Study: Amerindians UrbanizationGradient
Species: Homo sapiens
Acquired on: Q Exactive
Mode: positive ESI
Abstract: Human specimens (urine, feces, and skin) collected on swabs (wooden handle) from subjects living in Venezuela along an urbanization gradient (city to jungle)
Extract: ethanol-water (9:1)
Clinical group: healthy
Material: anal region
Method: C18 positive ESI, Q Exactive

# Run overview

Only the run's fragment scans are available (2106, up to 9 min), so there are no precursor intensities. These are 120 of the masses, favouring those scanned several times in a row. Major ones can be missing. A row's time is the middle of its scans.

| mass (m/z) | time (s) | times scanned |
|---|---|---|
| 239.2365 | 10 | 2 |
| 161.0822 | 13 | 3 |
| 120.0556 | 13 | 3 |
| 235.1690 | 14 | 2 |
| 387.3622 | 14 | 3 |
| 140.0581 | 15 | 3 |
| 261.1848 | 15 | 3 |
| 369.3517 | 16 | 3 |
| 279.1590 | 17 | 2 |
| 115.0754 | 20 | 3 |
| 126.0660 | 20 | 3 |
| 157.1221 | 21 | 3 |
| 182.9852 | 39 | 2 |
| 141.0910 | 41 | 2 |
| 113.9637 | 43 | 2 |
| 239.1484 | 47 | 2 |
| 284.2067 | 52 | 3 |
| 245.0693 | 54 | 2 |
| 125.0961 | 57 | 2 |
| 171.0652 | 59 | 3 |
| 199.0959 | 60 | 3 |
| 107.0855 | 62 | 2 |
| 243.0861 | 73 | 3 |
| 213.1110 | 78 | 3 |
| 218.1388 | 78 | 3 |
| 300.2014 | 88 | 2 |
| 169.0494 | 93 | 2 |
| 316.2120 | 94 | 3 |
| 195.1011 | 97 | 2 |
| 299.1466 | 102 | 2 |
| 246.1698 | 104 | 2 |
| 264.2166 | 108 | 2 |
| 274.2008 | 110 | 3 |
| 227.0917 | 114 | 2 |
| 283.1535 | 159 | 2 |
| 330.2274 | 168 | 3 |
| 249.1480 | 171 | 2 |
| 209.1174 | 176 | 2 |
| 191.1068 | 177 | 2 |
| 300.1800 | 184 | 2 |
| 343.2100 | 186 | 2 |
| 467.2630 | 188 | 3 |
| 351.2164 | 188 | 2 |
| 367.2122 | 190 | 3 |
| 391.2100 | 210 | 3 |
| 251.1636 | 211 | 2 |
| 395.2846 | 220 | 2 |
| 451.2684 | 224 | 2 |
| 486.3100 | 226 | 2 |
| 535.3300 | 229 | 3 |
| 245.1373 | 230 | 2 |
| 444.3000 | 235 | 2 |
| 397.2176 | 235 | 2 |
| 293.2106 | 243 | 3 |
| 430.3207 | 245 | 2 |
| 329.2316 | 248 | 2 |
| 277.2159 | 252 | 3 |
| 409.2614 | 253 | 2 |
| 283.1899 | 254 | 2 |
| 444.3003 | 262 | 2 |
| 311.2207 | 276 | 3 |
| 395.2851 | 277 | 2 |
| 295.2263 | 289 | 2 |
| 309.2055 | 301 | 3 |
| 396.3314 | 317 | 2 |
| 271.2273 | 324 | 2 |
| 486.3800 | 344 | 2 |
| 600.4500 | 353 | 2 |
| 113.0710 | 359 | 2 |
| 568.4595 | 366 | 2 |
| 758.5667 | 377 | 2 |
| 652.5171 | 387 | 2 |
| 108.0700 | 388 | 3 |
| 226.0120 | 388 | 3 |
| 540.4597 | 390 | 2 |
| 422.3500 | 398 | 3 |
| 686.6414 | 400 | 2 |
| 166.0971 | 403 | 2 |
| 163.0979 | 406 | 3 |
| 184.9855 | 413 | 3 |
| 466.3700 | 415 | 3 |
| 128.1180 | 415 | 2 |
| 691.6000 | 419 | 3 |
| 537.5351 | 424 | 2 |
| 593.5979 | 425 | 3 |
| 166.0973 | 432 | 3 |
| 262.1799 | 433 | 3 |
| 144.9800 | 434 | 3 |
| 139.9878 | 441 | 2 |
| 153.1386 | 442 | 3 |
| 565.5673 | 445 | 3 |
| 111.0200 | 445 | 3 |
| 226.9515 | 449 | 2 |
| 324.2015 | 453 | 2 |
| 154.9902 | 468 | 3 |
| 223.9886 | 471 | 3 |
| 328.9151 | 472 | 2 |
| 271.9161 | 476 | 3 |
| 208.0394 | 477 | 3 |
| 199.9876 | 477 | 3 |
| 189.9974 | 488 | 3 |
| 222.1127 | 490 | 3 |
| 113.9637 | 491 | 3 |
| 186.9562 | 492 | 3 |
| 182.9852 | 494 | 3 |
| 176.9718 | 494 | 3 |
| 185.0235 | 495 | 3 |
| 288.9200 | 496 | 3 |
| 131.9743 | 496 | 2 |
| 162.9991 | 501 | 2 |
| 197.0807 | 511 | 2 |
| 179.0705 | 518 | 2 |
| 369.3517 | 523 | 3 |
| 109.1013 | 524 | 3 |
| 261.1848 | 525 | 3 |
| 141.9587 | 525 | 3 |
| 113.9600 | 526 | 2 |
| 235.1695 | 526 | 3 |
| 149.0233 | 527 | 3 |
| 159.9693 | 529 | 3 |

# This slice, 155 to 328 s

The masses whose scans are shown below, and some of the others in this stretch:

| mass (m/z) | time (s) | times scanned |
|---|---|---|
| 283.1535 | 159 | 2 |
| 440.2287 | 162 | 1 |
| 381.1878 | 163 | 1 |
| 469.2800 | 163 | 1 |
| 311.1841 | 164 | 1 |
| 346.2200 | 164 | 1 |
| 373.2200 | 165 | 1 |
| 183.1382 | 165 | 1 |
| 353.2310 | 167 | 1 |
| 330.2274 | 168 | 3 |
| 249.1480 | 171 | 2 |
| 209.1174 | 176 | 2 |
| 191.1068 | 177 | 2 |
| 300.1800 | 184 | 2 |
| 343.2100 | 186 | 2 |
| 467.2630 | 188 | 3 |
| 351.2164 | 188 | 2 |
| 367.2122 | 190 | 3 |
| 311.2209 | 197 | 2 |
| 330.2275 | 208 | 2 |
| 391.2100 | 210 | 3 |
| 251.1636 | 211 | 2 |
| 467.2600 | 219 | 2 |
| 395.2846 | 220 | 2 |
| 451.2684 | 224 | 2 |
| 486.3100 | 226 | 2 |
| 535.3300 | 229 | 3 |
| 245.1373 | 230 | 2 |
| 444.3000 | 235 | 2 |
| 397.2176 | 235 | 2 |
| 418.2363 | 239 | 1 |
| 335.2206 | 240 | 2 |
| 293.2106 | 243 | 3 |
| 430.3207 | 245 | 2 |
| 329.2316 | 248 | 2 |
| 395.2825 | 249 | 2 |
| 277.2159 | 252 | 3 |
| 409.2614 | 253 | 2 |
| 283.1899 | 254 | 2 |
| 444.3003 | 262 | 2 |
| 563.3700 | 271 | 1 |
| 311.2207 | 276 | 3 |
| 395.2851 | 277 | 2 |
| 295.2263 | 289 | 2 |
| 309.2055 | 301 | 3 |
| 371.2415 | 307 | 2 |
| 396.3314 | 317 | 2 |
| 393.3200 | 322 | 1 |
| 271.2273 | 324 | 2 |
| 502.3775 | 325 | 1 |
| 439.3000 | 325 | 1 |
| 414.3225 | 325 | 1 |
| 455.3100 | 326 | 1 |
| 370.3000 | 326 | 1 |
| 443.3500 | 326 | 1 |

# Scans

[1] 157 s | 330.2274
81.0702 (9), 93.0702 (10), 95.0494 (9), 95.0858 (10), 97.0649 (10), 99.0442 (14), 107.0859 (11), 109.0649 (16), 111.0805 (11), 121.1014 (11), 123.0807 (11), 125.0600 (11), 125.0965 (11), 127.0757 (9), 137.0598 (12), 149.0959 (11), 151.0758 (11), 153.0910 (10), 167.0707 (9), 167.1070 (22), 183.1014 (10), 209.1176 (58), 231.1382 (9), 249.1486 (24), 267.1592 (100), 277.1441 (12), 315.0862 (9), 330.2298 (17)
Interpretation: C17H32NO5+; most likely C17H28O5 as [M+NH4]+. No structure assigned.
Possible structures for C17H28O5 [M+NH4]+ (probability):
Arteether, CCOC1OC2OC3(C)CCC4C(C)CCC(C1C)C24OO3 (0.22)
something else (0.78)
Peaks:
330.2298: C17H32NO5+ precursor
267.1592: C15H23O4+
249.1486: C15H21O3+
231.1382: C15H19O2+
183.1014: C10H15O3+
167.1070: C10H15O2+
167.0707: C9H11O3+
153.0910: C9H13O2+
151.0758: C9H11O2+
149.0959: C10H13O+
137.0598: C8H9O2+
127.0757: C7H11O2+
125.0600: C7H9O2+
111.0805: C7H11O+
109.0649: C7H9O+
107.0859: C8H11+
99.0442: C5H7O2+
97.0649: C6H9O+
95.0858: C7H11+
95.0494: C6H7O+
93.0702: C7H9+
81.0702: C6H9+

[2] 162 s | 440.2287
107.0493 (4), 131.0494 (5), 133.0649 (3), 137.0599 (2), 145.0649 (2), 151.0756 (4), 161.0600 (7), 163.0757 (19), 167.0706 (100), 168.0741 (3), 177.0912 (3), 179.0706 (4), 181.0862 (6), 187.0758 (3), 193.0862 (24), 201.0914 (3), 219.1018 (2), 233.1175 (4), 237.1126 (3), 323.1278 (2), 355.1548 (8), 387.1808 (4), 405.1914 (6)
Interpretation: Tentatively 5,5'-Dimethoxysecoisolariciresinol, COc1cc(CC(CO)C(CO)Cc2cc(OC)c(O)c(OC)c2)cc(OC)c1O (C22H30O8, [M+NH4]+). Class: Dibenzylbutane lignans.
Possible structures for C22H30O8 [M+NH4]+ (probability):
5,5'-Dimethoxysecoisolariciresinol, COc1cc(CC(CO)C(CO)Cc2cc(OC)c(O)c(OC)c2)cc(OC)c1O (0.54)
something else (0.46)
Peaks:
405.1914: C22H29O7+ loss of H2O + NH3
355.1548: C21H23O5+
193.0862: C11H13O3+
181.0862: C10H13O3+
167.0706: C9H11O3+
163.0757: C10H11O2+
161.0600: C10H9O2+
131.0494: C9H7O+

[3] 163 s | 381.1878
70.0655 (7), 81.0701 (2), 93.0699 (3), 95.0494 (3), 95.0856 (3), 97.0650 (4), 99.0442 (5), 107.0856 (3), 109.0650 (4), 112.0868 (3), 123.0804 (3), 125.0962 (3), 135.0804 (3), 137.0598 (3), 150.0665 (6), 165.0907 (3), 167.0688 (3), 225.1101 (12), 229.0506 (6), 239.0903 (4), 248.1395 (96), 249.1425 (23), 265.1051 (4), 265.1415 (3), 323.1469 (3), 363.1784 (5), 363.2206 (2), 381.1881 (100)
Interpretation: C18H30NaO7+; most likely C18H30O7 as [M+Na]+. No structure assigned. This scan alone may not settle the call.
Peaks:
381.1881: C18H30NaO7+ precursor
363.1784: C18H28NaO6+ loss of H2O
265.1051: C12H18NaO5+
225.1101: C10H18NaO4+
109.0650: C7H9O+
99.0442: C5H7O2+

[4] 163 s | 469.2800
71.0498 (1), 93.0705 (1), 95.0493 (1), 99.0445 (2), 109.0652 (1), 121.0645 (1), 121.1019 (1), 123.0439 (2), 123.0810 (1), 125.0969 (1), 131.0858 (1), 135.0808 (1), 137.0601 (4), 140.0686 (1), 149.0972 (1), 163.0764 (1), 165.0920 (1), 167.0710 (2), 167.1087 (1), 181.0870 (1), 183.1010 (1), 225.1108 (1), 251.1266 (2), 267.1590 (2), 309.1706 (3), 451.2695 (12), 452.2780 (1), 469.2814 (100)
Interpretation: Tentative formulas, best first: C26H37N4O4+ 0.30. Losses from the precursor: H2O to 451.2695. Fragments with one fitting formula: 165.0920 C10H13O2+, 149.0972 C10H13O+, 131.0858 C10H11+, 109.0652 C7H9O+, 99.0445 C5H7O2+, 93.0705 C7H9+, 71.0498 C4H7O+.

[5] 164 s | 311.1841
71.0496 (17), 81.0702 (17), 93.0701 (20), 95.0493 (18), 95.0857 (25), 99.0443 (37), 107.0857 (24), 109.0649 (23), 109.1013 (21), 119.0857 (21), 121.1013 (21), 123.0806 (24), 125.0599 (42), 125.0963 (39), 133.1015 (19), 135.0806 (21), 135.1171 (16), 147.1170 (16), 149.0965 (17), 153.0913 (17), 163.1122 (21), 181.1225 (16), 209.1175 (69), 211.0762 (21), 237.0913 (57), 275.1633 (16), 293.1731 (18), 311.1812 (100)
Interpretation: Losses from the precursor: H2O to 293.1731, 2 H2O to 275.1633. Fragments with one fitting formula: 163.1122 C11H15O+, 149.0965 C10H13O+, 147.1170 C11H15+, 135.1171 C10H15+, 119.0857 C9H11+, 109.1013 C8H13+, 107.0857 C8H11+, 95.0857 C7H11+, 93.0701 C7H9+, 81.0702 C6H9+, 71.0496 C4H7O+.

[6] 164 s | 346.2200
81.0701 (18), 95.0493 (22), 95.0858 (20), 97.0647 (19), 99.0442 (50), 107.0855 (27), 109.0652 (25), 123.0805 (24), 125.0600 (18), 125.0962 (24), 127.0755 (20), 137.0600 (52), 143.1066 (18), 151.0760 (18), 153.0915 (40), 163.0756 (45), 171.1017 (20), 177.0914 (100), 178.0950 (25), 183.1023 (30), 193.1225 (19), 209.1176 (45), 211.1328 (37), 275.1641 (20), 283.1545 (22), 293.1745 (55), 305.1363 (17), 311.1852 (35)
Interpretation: Best ion formula, uncertain: C17H32NO6+. This scan alone may not settle the call.
Peaks:
311.1852: C17H27O5+ loss of H2O + NH3
293.1745: C17H25O4+ loss of 2 H2O + NH3
283.1545: C15H23O5+
275.1641: C17H23O3+
211.1328: C12H19O3+
183.1023: C10H15O3+
177.0914: C11H13O2+
171.1017: C9H15O3+
163.0756: C10H11O2+
153.0915: C9H13O2+
151.0760: C9H11O2+
143.1066: C8H15O2+
137.0600: C8H9O2+
127.0755: C7H11O2+
125.0600: C7H9O2+
109.0652: C7H9O+
107.0855: C8H11+
99.0442: C5H7O2+
97.0647: C6H9O+
95.0858: C7H11+
95.0493: C6H7O+
81.0701: C6H9+

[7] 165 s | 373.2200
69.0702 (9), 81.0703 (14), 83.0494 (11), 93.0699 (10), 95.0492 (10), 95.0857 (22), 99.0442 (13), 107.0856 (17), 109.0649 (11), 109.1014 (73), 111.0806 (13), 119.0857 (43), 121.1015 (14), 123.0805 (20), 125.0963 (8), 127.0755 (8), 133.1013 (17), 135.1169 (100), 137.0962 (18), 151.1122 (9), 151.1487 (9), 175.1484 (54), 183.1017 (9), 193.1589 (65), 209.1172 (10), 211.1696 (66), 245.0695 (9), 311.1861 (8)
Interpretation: C19H33O7+; most likely C19H32O7 as [M+H]+. No structure assigned. Class: Fatty Acyls.
Possible structures for C19H32O7 [M+H]+ (probability):
CC1=CC(=O)CC(C)(C)C1CCC(C)OC1OC(CO)C(O)C(O)C1O (0.12)
something else (0.88)
Peaks:
311.1861: C17H27O5+ loss of C2H6O2
211.1696: C13H23O2+
209.1172: C12H17O3+
193.1589: C13H21O+
183.1017: C10H15O3+
175.1484: C13H19+
151.1487: C11H19+
151.1122: C10H15O+
137.0962: C9H13O+
135.1169: C10H15+
127.0755: C7H11O2+
119.0857: C9H11+
111.0806: C7H11O+
109.1014: C8H13+
109.0649: C7H9O+
107.0856: C8H11+
99.0442: C5H7O2+
95.0857: C7H11+
95.0492: C6H7O+
93.0699: C7H9+
83.0494: C5H7O+
81.0703: C6H9+
69.0702: C5H9+

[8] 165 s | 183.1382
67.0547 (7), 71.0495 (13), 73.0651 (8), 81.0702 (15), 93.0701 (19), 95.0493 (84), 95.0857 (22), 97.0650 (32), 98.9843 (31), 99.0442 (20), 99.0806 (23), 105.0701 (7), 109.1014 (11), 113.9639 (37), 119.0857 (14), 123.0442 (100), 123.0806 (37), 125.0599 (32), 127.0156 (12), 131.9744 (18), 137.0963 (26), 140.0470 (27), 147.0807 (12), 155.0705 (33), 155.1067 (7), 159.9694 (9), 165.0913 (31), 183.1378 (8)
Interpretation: C11H19O2+; most likely C11H18O2 as [M+H]+. No structure assigned.
Peaks:
183.1378: C11H19O2+ precursor
155.1067: C9H15O2+ loss of C2H4
137.0963: C9H13O+ loss of C2H6O
125.0599: C7H9O2+ loss of C4H10
119.0857: C9H11+
109.1014: C8H13+ loss of C3H6O2
105.0701: C8H9+
99.0806: C6H11O+ loss of C5H8O
99.0442: C5H7O2+ loss of C6H12
97.0650: C6H9O+ loss of C5H10O
95.0857: C7H11+ loss of C4H8O2
95.0493: C6H7O+ loss of C5H12O
93.0701: C7H9+ loss of C4H10O2
81.0702: C6H9+
73.0651: C4H9O+
71.0495: C4H7O+
67.0547: C5H7+

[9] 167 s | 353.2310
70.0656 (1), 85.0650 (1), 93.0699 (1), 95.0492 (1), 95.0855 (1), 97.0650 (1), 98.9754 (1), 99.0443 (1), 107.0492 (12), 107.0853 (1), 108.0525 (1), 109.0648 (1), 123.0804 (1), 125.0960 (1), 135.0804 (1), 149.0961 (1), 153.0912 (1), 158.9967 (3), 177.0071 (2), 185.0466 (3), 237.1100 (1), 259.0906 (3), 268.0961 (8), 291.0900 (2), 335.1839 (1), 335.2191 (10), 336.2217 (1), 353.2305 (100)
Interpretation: C18H34NaO5+; most likely C18H34O5 as [M+Na]+. No structure assigned. This scan alone may not settle the call.
Peaks:
353.2305: C18H34NaO5+ precursor
335.2191: C18H32NaO4+ loss of H2O
237.1100: C11H18NaO4+
153.0912: C9H13O2+
149.0961: C10H13O+
109.0648: C7H9O+
107.0853: C8H11+
107.0492: C7H7O+
99.0443: C5H7O2+
97.0650: C6H9O+
95.0855: C7H11+
95.0492: C6H7O+
93.0699: C7H9+
85.0650: C5H9O+

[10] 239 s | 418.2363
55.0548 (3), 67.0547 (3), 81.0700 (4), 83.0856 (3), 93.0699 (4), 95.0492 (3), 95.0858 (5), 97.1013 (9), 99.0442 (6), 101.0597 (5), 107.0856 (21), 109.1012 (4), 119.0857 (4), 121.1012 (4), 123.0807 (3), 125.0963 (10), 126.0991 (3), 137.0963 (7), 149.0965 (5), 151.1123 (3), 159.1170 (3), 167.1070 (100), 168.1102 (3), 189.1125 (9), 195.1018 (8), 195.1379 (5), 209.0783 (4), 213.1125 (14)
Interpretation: Tentative formulas, best first: C20H37NO6P+ 0.46. Fragments with one fitting formula: 149.0965 C10H13O+, 107.0856 C8H11+, 97.1013 C7H13+.

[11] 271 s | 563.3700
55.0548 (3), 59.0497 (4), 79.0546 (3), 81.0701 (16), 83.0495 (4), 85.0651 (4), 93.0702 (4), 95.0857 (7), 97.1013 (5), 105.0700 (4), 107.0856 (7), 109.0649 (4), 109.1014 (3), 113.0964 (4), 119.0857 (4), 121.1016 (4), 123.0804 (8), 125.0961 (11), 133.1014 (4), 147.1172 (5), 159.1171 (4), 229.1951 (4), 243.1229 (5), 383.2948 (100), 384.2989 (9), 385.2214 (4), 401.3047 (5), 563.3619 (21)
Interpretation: Tentative formulas, best first: C31H51N2O7+ 0.20. Fragments with one fitting formula: 147.1172 C11H15+, 107.0856 C8H11+, 95.0857 C7H11+, 81.0701 C6H9+.

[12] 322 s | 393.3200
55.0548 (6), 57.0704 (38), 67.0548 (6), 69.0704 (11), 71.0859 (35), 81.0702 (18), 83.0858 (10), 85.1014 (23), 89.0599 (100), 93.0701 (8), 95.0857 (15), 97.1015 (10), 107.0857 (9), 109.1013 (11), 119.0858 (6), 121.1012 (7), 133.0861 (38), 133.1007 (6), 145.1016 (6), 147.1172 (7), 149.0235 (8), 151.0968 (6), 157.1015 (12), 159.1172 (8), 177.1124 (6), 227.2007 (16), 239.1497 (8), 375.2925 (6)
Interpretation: Tentatively 2-[2-[2-[2-(2-undecoxyethoxy)ethoxy]ethoxy]ethoxy]ethanol, CCCCCCCCCCCOCCOCCOCCOCCOCCO or a related isomer (C21H44O6, [M+H]+). Class: Organooxygen compounds.
Peaks:
239.1497: C10H23O6+
159.1172: C12H15+
157.1015: C12H13+
151.0968: C6H15O4+
147.1172: C11H15+
145.1016: C11H13+
119.0858: C9H11+
109.1013: C8H13+
107.0857: C8H11+
97.1015: C7H13+
95.0857: C7H11+
93.0701: C7H9+
85.1014: C6H13+
83.0858: C6H11+
81.0702: C6H9+
71.0859: C5H11+
69.0704: C5H9+
67.0548: C5H7+
57.0704: C4H9+
55.0548: C4H7+

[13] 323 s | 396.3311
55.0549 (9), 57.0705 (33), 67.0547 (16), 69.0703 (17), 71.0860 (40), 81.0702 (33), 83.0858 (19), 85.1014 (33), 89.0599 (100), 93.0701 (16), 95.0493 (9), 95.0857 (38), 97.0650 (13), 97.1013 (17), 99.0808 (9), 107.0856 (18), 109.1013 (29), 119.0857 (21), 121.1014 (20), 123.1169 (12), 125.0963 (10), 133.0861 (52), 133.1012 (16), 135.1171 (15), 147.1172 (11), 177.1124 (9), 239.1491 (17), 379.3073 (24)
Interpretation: Best ion formula, uncertain: C20H46NO6+. This ion alone may not settle the call.
Peaks:
379.3073: C20H43O6+ loss of NH3
239.1491: C10H23O6+
177.1124: C8H17O4+
147.1172: C11H15+
135.1171: C10H15+
123.1169: C9H15+
119.0857: C9H11+
109.1013: C8H13+
107.0856: C8H11+
99.0808: C6H11O+
97.1013: C7H13+
97.0650: C6H9O+
95.0857: C7H11+
95.0493: C6H7O+
93.0701: C7H9+
89.0599: C4H9O2+
85.1014: C6H13+
83.0858: C6H11+
81.0702: C6H9+
71.0860: C5H11+
69.0703: C5H9+
67.0547: C5H7+
57.0705: C4H9+
55.0549: C4H7+

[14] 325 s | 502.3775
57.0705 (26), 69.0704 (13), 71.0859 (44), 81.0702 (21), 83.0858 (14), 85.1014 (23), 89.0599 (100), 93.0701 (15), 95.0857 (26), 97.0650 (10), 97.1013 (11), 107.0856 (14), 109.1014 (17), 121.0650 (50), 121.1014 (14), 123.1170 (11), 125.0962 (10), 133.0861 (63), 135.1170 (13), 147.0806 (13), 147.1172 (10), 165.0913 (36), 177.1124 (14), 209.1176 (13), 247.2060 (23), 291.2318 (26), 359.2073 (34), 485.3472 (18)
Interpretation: Tentatively CCCCCCCCCc1ccc(OCCOCCOCCOCCOCCOCCO)cc1 or a related isomer (C27H48O7, [M+NH4]+).
Possible structures for C27H48O7 [M+NH4]+ (probability):
CCCCCCCCCc1ccc(OCCOCCOCCOCCOCCOCCO)cc1 (0.19)
CCCCCCC(C)(C)c1ccc(OCCOCCOCCOCCOCCOCCO)cc1 (0.06)
CCCCCCCCCc1ccccc1OCCOCCOCCOCCOCCOCCO (0.03)
something else (0.72)
Peaks:
485.3472: C27H49O7+ loss of NH3
359.2073: C18H31O7+
247.2060: C17H27O+
209.1176: C12H17O3+
165.0913: C10H13O2+
147.1172: C11H15+
147.0806: C10H11O+
135.1170: C10H15+
123.1170: C9H15+
121.0650: C8H9O+
109.1014: C8H13+
107.0856: C8H11+
97.1013: C7H13+
97.0650: C6H9O+
95.0857: C7H11+
93.0701: C7H9+
85.1014: C6H13+
83.0858: C6H11+
81.0702: C6H9+
71.0859: C5H11+
69.0704: C5H9+
57.0705: C4H9+

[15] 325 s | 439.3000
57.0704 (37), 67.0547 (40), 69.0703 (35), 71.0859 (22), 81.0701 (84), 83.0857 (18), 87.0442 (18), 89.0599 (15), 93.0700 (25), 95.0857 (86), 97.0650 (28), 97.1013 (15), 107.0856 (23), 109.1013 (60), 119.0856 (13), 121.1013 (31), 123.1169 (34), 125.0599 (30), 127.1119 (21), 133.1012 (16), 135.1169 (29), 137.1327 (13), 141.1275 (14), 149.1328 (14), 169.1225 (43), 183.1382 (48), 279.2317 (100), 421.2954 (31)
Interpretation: Fragments with one fitting formula: 149.1328 C11H17+, 137.1327 C10H17+, 135.1169 C10H15+, 123.1169 C9H15+, 119.0856 C9H11+, 109.1013 C8H13+, 107.0856 C8H11+, 97.1013 C7H13+, 95.0857 C7H11+, 93.0700 C7H9+, 89.0599 C4H9O2+, 87.0442 C4H7O2+, 83.0857 C6H11+, 81.0701 C6H9+, 71.0859 C5H11+, 69.0703 C5H9+, 67.0547 C5H7+, 57.0704 C4H9+.

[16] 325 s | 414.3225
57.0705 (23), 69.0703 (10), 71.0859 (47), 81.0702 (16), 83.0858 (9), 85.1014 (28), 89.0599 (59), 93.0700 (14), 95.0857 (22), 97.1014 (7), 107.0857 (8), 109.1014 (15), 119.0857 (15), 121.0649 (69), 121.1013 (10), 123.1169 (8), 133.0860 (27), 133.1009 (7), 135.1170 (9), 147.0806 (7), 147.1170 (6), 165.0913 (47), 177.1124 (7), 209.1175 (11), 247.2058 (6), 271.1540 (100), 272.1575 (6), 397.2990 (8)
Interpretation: Tentatively nonoxynol 4, CCCCCCCCCc1ccc(OCCOCCOCCOCCO)cc1 or a related isomer (C23H40O5, [M+NH4]+).
Peaks:
271.1540: C14H23O5+
209.1175: C12H17O3+
165.0913: C10H13O2+
147.1170: C11H15+
147.0806: C10H11O+
135.1170: C10H15+
123.1169: C9H15+
121.0649: C8H9O+
119.0857: C9H11+
109.1014: C8H13+
107.0857: C8H11+
97.1014: C7H13+
95.0857: C7H11+
93.0700: C7H9+
85.1014: C6H13+
83.0858: C6H11+
81.0702: C6H9+
71.0859: C5H11+
69.0703: C5H9+
57.0705: C4H9+

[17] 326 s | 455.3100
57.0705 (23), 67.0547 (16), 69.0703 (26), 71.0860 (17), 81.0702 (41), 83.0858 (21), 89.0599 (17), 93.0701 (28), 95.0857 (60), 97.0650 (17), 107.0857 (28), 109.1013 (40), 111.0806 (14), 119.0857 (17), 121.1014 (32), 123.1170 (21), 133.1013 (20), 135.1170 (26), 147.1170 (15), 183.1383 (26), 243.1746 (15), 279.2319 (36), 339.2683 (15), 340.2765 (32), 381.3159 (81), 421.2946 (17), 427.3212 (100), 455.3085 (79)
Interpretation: Fragments with one fitting formula: 147.1170 C11H15+, 135.1170 C10H15+, 123.1170 C9H15+, 119.0857 C9H11+, 109.1013 C8H13+, 107.0857 C8H11+, 95.0857 C7H11+, 93.0701 C7H9+, 89.0599 C4H9O2+, 83.0858 C6H11+, 81.0702 C6H9+, 71.0860 C5H11+, 69.0703 C5H9+, 67.0547 C5H7+, 57.0705 C4H9+.

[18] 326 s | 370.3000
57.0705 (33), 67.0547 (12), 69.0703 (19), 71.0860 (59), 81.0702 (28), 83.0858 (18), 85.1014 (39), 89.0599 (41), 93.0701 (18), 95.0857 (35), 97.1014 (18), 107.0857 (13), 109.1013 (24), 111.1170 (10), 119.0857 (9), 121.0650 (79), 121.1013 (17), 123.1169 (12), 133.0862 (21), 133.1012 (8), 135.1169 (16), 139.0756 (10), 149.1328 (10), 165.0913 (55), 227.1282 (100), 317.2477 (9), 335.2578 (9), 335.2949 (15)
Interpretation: Fragments with one fitting formula: 149.1328 C11H17+, 135.1169 C10H15+, 123.1169 C9H15+, 119.0857 C9H11+, 111.1170 C8H15+, 109.1013 C8H13+, 107.0857 C8H11+, 97.1014 C7H13+, 95.0857 C7H11+, 93.0701 C7H9+, 89.0599 C4H9O2+, 85.1014 C6H13+, 83.0858 C6H11+, 81.0702 C6H9+, 71.0860 C5H11+, 69.0703 C5H9+, 67.0547 C5H7+, 57.0705 C4H9+.

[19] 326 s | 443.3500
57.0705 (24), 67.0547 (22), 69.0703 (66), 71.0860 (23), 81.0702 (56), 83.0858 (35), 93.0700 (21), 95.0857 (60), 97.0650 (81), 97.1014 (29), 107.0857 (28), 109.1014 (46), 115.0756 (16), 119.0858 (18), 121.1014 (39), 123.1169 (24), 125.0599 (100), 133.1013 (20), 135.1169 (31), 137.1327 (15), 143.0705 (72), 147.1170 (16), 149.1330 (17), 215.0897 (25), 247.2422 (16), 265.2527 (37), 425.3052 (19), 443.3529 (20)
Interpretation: Best ion formula, uncertain: C29H47O3+. This scan alone may not settle the call.
Peaks:
443.3529: C29H47O3+ precursor
265.2527: C18H33O+
247.2422: C18H31+
149.1330: C11H17+
147.1170: C11H15+
143.0705: C7H11O3+
137.1327: C10H17+
135.1169: C10H15+
125.0599: C7H9O2+
123.1169: C9H15+
119.0858: C9H11+
115.0756: C6H11O2+
109.1014: C8H13+
107.0857: C8H11+
97.1014: C7H13+
97.0650: C6H9O+
95.0857: C7H11+
93.0700: C7H9+
83.0858: C6H11+
81.0702: C6H9+
71.0860: C5H11+
69.0703: C5H9+
67.0547: C5H7+
57.0705: C4H9+

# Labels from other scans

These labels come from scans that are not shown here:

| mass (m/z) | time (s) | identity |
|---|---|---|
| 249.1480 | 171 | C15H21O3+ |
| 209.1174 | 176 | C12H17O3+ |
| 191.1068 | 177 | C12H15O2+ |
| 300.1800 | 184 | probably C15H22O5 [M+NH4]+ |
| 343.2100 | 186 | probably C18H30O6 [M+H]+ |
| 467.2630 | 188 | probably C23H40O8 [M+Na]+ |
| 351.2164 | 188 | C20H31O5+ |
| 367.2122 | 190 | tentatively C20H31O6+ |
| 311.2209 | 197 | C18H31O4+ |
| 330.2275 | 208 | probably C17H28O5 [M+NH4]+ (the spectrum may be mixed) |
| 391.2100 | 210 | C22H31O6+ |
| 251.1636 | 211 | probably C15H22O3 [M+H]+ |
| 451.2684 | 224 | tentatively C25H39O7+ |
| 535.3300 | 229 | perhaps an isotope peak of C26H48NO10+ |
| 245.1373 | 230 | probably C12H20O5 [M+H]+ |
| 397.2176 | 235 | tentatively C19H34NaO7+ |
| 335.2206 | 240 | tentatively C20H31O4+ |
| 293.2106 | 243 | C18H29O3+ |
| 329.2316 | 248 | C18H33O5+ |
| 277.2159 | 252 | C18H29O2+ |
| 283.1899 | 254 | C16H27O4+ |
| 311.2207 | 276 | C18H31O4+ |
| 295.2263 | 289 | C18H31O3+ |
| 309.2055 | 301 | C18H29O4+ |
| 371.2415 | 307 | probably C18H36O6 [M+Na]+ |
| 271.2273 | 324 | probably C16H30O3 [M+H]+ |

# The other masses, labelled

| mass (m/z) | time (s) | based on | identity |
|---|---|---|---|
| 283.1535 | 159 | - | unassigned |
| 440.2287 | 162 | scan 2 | tentatively 5,5'-Dimethoxysecoisolariciresinol, C22H30O8 [M+NH4]+ |
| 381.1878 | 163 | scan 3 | probably C18H30O7 [M+Na]+ |
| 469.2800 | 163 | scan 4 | unassigned |
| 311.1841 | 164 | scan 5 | unassigned |
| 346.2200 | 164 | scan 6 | tentatively C17H32NO6+ |
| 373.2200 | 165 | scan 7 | probably C19H32O7 [M+H]+ |
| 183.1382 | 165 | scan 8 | probably C11H18O2 [M+H]+ |
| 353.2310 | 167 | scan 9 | probably C18H34O5 [M+Na]+ |
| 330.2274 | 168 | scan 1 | probably C17H28O5 [M+NH4]+ |
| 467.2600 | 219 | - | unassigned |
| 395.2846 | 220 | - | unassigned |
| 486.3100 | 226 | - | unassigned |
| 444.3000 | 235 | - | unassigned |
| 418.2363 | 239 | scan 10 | unassigned |
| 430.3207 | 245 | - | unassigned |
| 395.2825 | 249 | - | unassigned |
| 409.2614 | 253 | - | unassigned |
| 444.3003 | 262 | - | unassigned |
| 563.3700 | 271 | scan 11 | unassigned |
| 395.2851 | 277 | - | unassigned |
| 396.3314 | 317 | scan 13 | tentatively C20H46NO6+, in a PEG-type series, so probably a contaminant |
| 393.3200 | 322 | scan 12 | tentatively 2-[2-[2-[2-(2-undecoxyethoxy)ethoxy]ethoxy]ethoxy]ethanol or an isomer, C21H44O6 [M+H]+, usually a lab contaminant |
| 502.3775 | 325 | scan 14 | tentatively CCCCCCCCCc1ccc(OCCOCCOCCOCCOCCOCCO)cc1 or an isomer, C27H48O7 [M+NH4]+, usually a lab contaminant |
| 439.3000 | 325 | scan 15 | unassigned |
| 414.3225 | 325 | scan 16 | tentatively nonoxynol 4 or an isomer, C23H40O5 [M+NH4]+, usually a lab contaminant |
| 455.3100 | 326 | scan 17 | unassigned |
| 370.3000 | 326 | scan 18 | unassigned |
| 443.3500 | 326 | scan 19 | tentatively C29H47O3+ |